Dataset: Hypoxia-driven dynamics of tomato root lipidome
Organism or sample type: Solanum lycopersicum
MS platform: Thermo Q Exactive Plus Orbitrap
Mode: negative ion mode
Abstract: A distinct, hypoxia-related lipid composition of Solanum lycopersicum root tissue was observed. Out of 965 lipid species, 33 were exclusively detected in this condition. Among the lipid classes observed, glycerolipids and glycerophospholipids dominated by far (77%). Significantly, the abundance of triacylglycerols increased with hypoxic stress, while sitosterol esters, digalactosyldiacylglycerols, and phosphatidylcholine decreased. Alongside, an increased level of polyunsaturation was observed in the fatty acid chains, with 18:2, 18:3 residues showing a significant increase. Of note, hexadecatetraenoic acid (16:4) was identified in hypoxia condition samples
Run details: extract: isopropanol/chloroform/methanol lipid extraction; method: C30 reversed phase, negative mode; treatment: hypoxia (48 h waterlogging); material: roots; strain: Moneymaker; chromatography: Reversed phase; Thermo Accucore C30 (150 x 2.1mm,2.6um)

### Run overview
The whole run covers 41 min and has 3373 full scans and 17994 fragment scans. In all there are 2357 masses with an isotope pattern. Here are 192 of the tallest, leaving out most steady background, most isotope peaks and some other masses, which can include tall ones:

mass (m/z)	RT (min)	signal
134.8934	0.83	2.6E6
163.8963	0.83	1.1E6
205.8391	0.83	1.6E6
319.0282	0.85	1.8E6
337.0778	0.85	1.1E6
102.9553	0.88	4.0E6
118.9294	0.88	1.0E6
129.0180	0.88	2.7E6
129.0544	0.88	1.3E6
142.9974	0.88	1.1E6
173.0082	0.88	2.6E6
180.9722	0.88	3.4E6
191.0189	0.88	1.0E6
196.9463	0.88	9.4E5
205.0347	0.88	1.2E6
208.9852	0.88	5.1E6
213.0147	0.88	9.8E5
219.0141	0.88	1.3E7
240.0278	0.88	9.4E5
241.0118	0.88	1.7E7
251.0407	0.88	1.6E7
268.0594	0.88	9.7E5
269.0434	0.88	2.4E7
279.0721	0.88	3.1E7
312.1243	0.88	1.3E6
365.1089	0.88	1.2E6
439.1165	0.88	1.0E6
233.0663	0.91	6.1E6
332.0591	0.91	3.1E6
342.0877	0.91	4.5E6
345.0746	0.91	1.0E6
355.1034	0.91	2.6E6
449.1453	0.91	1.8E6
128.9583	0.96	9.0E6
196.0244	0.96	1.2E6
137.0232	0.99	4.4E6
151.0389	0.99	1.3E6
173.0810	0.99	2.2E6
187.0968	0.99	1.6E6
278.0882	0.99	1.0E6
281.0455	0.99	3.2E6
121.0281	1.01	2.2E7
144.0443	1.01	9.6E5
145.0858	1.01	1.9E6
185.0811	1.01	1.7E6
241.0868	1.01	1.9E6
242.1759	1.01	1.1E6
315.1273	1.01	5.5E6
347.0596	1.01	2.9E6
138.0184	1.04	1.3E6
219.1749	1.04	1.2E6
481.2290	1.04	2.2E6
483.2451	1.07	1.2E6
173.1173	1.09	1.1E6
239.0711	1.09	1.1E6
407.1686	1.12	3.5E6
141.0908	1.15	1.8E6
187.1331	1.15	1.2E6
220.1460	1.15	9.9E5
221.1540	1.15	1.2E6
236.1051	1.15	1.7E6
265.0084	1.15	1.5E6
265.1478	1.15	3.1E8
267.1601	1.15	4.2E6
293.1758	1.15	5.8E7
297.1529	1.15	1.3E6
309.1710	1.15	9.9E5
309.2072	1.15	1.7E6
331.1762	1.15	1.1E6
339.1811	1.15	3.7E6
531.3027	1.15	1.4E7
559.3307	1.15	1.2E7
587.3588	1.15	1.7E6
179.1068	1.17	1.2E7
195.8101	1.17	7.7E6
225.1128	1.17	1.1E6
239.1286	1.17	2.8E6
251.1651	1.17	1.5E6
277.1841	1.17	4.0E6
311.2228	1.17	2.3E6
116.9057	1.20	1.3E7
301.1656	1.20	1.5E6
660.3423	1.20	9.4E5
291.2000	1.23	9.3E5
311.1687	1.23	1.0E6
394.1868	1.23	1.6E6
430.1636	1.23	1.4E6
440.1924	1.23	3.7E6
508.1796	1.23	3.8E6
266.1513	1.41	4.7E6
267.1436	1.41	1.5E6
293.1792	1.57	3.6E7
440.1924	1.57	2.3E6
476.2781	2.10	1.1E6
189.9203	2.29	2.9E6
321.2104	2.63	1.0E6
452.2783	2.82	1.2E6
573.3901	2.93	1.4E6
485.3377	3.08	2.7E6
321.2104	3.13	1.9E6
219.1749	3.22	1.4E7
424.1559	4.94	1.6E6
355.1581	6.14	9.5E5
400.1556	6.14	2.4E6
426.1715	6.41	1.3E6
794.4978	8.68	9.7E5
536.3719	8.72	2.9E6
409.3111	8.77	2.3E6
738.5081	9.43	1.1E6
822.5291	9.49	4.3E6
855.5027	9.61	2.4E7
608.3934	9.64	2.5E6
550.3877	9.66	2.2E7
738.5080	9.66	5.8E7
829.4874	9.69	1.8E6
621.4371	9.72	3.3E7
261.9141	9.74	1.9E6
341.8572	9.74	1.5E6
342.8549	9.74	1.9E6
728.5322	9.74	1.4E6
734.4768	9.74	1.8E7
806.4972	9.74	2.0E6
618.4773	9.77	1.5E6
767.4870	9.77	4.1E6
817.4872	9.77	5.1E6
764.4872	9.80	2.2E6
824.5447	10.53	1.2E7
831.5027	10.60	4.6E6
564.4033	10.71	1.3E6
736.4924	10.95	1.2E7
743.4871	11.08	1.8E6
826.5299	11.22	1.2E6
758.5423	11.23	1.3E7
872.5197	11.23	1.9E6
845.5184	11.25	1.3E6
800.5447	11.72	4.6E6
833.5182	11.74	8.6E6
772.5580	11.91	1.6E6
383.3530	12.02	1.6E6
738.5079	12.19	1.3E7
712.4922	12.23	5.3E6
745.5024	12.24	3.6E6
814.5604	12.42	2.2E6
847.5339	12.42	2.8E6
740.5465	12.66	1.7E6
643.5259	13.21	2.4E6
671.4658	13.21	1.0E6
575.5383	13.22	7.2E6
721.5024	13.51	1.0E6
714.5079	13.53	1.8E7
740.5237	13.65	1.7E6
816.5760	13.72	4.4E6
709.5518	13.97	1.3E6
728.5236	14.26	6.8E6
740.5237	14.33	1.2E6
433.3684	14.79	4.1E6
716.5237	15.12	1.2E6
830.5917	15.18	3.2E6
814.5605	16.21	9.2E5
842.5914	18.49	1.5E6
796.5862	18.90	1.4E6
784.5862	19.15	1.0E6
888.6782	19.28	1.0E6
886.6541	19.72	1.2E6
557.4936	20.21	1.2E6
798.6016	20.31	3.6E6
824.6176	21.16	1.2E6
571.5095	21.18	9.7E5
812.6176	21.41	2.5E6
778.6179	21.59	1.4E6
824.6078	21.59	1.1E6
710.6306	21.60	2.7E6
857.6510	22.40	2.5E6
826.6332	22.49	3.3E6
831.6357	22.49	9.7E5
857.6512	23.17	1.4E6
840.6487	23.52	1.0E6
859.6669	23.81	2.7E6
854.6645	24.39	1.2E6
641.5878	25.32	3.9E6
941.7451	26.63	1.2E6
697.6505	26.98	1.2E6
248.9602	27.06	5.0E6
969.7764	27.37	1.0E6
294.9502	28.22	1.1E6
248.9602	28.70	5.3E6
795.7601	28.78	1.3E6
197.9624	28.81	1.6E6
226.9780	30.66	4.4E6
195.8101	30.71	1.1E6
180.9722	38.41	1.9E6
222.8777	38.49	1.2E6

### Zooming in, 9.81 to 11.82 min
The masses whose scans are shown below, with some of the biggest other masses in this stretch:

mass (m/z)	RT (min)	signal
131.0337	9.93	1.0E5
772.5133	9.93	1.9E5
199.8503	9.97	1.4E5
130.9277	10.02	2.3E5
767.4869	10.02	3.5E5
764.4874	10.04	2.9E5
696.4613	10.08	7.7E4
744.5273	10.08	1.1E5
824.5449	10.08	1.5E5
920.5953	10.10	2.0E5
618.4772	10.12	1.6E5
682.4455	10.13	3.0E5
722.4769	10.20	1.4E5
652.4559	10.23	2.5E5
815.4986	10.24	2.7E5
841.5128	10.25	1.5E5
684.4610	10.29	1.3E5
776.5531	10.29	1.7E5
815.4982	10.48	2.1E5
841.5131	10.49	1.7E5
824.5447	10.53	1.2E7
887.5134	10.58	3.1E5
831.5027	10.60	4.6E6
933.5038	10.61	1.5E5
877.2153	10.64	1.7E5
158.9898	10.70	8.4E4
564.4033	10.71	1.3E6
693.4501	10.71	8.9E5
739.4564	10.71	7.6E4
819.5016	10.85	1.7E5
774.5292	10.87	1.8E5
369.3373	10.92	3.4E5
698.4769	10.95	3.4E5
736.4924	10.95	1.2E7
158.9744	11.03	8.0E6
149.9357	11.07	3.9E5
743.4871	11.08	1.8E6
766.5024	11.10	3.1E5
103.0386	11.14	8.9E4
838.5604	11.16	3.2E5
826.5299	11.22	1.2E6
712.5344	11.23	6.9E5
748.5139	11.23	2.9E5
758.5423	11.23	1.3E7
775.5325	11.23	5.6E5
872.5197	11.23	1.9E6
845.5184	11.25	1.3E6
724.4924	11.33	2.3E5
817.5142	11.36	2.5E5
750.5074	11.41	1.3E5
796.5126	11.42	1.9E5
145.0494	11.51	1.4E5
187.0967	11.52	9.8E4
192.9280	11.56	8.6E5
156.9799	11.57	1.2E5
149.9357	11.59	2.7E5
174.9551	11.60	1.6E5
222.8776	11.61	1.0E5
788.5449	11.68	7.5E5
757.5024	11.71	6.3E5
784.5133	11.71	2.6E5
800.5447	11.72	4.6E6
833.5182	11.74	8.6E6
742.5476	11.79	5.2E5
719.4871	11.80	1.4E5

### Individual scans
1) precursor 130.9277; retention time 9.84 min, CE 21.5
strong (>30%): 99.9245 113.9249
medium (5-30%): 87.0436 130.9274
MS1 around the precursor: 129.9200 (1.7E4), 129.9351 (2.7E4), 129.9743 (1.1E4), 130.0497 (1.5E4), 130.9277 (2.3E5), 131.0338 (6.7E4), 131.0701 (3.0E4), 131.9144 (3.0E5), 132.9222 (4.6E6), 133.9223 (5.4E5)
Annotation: Reads as inorganic or metal-containing ion.

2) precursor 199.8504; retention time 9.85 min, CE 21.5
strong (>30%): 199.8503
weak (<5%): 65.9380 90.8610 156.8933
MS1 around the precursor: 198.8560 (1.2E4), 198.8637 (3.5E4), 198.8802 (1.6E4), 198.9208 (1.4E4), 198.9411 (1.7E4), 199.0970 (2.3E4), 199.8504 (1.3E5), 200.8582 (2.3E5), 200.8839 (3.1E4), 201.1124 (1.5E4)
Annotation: Reads as inorganic or metal-containing ion. This scan alone may not settle the call.

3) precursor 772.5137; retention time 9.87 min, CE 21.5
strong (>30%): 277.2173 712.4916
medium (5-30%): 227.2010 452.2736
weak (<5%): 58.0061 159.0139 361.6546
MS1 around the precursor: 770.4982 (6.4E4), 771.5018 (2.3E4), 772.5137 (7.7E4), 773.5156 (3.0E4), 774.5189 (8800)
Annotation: Lipid: PC 14:0_18:3 (C40H74NO8P, [M+HCOO]-).

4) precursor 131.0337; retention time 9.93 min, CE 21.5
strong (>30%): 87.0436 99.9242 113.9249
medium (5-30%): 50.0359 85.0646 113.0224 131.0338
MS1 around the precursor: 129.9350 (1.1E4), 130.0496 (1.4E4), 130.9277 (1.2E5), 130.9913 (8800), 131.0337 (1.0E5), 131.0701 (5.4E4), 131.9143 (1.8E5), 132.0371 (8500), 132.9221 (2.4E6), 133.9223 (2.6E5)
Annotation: Mass differences fit CO2 to 87.0436. No confident formula. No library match. The spectrum may be mixed.

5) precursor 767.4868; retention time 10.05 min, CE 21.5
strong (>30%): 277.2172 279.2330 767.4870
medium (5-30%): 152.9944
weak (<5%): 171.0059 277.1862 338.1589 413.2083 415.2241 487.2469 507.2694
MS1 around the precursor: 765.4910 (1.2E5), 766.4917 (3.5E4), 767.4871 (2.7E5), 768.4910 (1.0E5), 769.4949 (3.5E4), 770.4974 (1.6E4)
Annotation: Fragments are those of a phosphatidylglycerol (or its isomer BMP). Mass fits PG 18:2_18:3, C42H73O10P, as [M-H]-. Double-bond positions are not determined.

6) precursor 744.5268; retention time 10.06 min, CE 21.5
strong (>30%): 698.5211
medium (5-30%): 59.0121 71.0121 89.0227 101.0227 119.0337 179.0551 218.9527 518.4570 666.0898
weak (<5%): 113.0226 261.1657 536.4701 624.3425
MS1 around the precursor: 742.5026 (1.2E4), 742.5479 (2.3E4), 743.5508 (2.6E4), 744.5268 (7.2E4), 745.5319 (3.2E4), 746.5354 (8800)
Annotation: The ion is C40H74NO11-.

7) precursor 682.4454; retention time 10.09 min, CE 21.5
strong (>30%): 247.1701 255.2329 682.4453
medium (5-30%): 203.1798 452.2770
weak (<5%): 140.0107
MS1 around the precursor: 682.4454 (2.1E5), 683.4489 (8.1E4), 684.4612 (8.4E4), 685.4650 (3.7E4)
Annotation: Lipid: PE 16:0_16:4 (C37H66NO8P, [M-H]-).

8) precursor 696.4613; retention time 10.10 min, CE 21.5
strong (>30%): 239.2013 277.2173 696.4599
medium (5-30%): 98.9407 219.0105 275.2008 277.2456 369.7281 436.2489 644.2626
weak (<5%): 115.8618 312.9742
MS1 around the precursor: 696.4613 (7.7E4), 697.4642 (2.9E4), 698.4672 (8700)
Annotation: Ion formula probably C38H67NO8P-.

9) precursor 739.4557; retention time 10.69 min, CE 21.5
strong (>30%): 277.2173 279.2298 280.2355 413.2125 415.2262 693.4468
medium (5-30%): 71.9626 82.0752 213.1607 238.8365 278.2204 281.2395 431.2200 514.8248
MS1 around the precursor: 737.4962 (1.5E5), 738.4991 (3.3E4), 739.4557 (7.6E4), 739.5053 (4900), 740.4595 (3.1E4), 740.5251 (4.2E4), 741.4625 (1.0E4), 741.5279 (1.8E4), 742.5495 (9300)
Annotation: The ion is C40H68O10P-.

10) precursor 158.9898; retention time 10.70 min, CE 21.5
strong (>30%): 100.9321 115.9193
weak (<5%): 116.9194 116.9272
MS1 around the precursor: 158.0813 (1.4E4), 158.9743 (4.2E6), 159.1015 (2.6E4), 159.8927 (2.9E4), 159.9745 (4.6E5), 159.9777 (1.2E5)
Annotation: Reads as inorganic or metal-containing ion. The spectrum may be mixed.

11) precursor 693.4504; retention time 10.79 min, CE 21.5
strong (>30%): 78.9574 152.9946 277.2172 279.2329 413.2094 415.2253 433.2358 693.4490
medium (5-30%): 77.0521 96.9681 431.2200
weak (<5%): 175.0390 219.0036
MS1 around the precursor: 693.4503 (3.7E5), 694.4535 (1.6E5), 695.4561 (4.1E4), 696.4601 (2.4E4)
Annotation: Level 3: PA 18:2_18:3 | C39H67O8P | [M-H]-. Double-bond positions are not determined.

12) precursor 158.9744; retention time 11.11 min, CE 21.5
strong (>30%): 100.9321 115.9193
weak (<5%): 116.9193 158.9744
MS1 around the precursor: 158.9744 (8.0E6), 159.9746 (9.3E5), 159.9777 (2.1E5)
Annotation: Reads as inorganic or metal-containing ion.

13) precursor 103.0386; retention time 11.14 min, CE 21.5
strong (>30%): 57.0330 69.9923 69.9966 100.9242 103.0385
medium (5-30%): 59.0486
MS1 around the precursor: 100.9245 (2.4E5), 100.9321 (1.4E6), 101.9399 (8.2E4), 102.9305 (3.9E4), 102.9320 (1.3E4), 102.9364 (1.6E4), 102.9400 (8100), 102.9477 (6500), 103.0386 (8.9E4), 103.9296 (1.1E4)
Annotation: Mass differences fit CO2 to 59.0486, CH2O2 to 57.0330. No confident formula. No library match.

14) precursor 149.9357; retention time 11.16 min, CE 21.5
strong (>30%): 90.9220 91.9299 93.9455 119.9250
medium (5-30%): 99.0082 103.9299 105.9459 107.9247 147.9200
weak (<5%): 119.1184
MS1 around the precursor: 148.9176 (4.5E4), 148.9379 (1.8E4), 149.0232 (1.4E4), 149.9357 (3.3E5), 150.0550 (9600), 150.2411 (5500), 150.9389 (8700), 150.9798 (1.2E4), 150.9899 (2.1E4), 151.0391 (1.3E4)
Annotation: Reads as inorganic or metal-containing ion.

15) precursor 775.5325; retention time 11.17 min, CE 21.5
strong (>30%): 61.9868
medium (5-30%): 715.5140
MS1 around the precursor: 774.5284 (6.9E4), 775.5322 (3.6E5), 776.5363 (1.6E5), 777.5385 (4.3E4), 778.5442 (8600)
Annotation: Ion formula probably C41H77NO10P-. What was isolated is the M+1 isotope of that ion.

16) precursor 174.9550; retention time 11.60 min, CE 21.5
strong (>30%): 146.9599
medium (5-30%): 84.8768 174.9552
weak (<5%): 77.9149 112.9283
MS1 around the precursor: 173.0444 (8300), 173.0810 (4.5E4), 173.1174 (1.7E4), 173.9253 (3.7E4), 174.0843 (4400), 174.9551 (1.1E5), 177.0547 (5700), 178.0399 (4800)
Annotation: Reads as inorganic or metal-containing ion.

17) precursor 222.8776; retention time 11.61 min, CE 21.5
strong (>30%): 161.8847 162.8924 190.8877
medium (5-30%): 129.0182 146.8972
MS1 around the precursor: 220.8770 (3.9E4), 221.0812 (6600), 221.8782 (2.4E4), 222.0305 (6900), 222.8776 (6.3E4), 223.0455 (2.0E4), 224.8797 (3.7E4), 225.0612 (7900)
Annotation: Reads as inorganic or metal-containing ion.

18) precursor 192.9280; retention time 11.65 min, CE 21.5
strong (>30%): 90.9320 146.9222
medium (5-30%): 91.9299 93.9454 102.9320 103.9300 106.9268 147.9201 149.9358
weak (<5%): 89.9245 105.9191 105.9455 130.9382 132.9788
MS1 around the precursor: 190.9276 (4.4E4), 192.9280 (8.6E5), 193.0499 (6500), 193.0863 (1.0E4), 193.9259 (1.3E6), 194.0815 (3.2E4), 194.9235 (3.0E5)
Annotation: Reads as inorganic or metal-containing ion.

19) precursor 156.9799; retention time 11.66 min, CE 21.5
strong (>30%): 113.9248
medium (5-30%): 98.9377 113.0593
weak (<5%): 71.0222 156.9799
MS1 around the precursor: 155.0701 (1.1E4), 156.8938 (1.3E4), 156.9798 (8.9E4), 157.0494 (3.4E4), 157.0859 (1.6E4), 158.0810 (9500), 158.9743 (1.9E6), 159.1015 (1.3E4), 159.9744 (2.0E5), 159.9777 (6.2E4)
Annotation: Reads as inorganic or metal-containing ion.

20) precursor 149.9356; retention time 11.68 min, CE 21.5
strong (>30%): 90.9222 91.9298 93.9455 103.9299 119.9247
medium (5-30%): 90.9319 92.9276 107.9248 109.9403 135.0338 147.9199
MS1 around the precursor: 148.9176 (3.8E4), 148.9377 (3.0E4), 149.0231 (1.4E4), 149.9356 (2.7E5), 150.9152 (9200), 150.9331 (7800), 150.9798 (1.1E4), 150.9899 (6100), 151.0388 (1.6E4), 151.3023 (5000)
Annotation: Reads as inorganic or metal-containing ion.

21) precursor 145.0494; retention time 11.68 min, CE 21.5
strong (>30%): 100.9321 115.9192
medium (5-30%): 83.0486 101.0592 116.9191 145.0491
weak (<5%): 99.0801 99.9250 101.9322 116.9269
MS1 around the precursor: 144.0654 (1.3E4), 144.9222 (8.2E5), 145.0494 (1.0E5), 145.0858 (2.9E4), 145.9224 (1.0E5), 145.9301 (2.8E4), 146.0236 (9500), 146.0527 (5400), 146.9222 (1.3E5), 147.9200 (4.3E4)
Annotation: Reads as inorganic or metal-containing ion. The spectrum may be mixed.

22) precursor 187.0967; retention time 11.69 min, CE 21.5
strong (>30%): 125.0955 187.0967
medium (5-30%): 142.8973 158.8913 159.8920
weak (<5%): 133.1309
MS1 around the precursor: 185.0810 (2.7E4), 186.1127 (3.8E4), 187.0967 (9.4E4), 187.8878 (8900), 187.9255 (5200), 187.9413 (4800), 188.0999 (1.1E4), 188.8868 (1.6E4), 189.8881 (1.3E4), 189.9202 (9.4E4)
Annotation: Reads as inorganic or metal-containing ion. This scan alone may not settle the call.

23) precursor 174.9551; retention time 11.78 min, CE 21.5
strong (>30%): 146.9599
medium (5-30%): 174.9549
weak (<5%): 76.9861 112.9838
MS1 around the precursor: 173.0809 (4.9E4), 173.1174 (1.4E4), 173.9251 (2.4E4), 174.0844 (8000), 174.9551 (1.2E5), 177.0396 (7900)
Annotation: Reads as inorganic or metal-containing ion. This scan alone may not settle the call.

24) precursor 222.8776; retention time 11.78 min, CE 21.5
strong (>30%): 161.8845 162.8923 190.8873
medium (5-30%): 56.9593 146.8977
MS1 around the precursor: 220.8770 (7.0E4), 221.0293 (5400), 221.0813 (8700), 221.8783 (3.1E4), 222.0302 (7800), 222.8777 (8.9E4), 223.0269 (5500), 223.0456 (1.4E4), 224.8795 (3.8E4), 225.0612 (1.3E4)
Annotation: Reads as inorganic or metal-containing ion.

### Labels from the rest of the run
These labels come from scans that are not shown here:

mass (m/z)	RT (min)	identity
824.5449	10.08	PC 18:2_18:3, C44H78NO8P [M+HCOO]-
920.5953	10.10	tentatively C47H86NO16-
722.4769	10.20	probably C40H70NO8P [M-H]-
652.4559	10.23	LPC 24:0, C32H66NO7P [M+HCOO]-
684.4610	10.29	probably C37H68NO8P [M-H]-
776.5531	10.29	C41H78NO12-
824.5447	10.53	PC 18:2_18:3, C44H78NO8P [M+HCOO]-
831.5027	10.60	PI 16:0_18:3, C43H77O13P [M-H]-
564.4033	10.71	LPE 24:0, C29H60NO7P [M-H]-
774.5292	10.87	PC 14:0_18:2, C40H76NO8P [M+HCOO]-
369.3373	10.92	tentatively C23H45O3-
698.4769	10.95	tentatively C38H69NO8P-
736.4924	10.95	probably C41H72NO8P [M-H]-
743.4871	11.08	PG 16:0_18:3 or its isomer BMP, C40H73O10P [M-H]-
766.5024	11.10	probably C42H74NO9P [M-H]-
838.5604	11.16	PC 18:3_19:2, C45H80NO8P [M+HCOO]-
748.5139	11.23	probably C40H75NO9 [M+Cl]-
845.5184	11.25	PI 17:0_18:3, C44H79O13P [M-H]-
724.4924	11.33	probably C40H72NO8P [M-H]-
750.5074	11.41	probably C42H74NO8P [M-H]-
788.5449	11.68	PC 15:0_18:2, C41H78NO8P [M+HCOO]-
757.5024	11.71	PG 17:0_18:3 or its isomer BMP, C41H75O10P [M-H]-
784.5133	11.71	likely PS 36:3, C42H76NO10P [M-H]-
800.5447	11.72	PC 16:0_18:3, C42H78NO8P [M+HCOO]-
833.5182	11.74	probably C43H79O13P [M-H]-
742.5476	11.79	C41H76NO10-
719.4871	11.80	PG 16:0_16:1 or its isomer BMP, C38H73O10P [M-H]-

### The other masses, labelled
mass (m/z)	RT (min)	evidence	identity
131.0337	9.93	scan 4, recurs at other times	unknown (perhaps background, or a peak's tail)
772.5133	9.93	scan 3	PC 14:0_18:3, C40H74NO8P [M+HCOO]-
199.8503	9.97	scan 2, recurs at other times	probably an inorganic or metal-containing ion (perhaps background, or a peak's tail)
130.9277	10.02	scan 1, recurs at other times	probably an inorganic or metal-containing ion (perhaps background, or a peak's tail)
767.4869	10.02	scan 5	PG 18:2_18:3 or its isomer BMP, C42H73O10P [M-H]-
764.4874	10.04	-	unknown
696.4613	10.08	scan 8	tentatively C38H67NO8P-
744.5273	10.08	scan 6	C40H74NO11-
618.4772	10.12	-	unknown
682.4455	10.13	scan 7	PE 16:0_16:4, C37H66NO8P [M-H]-
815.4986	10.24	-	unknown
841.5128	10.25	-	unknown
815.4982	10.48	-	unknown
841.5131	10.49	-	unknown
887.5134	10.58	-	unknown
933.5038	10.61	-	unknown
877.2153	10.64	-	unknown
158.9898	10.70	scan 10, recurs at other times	probably an inorganic or metal-containing ion (perhaps background, or a peak's tail)
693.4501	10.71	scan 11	PA 18:2_18:3, C39H67O8P [M-H]-
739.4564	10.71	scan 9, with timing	probably [M+HCOO]- of the molecule that gives 693.4501 (PA 18:2_18:3)
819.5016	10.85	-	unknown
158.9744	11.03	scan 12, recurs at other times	probably an inorganic or metal-containing ion (perhaps background, or a peak's tail)
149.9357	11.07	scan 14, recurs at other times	probably an inorganic or metal-containing ion (perhaps background, or a peak's tail)
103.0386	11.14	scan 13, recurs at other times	unknown (perhaps background, or a peak's tail)
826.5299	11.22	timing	probably [M+CF3COO]- of the molecule that gives 748.5139 (C40H75NO9)
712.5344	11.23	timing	probably [M-H]- of the molecule that gives 748.5139 (C40H75NO9)
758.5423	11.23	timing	probably [M+HCOO]- of the molecule that gives 748.5139 (C40H75NO9)
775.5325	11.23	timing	probably [M+NO3]- of the molecule that gives 748.5139 (C40H75NO9)
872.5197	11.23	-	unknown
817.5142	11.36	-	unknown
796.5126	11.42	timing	probably [M+HCOO]- of the molecule that gives 750.5074 (C42H74NO8P)
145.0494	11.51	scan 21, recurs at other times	probably an inorganic or metal-containing ion (perhaps background, or a peak's tail)
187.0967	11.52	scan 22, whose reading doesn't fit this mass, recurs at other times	unknown (perhaps background, or a peak's tail)
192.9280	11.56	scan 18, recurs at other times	probably an inorganic or metal-containing ion (perhaps background, or a peak's tail)
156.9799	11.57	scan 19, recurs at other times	probably an inorganic or metal-containing ion (perhaps background, or a peak's tail)
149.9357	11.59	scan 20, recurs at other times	probably an inorganic or metal-containing ion (perhaps background, or a peak's tail)
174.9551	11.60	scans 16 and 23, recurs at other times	probably an inorganic or metal-containing ion (perhaps background, or a peak's tail)
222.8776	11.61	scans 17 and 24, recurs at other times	probably an inorganic or metal-containing ion (perhaps background, or a peak's tail)

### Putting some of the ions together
- At 10.71 min, 2 masses probably come from one molecule, PA 18:2_18:3 (C39H67O8P): 693.4501 [M-H]- and 739.4564 [M+HCOO]-.
- At 11.23 min, 5 masses probably come from one molecule, C40H75NO9: 748.5139 [M+Cl]-, 712.5344 [M-H]-, 758.5423 [M+HCOO]-, 775.5325 [M+NO3]- and 826.5299 [M+CF3COO]-.
- At 11.41 min, 2 masses probably come from one molecule, C42H74NO8P: 750.5074 [M-H]- and 796.5126 [M+HCOO]-.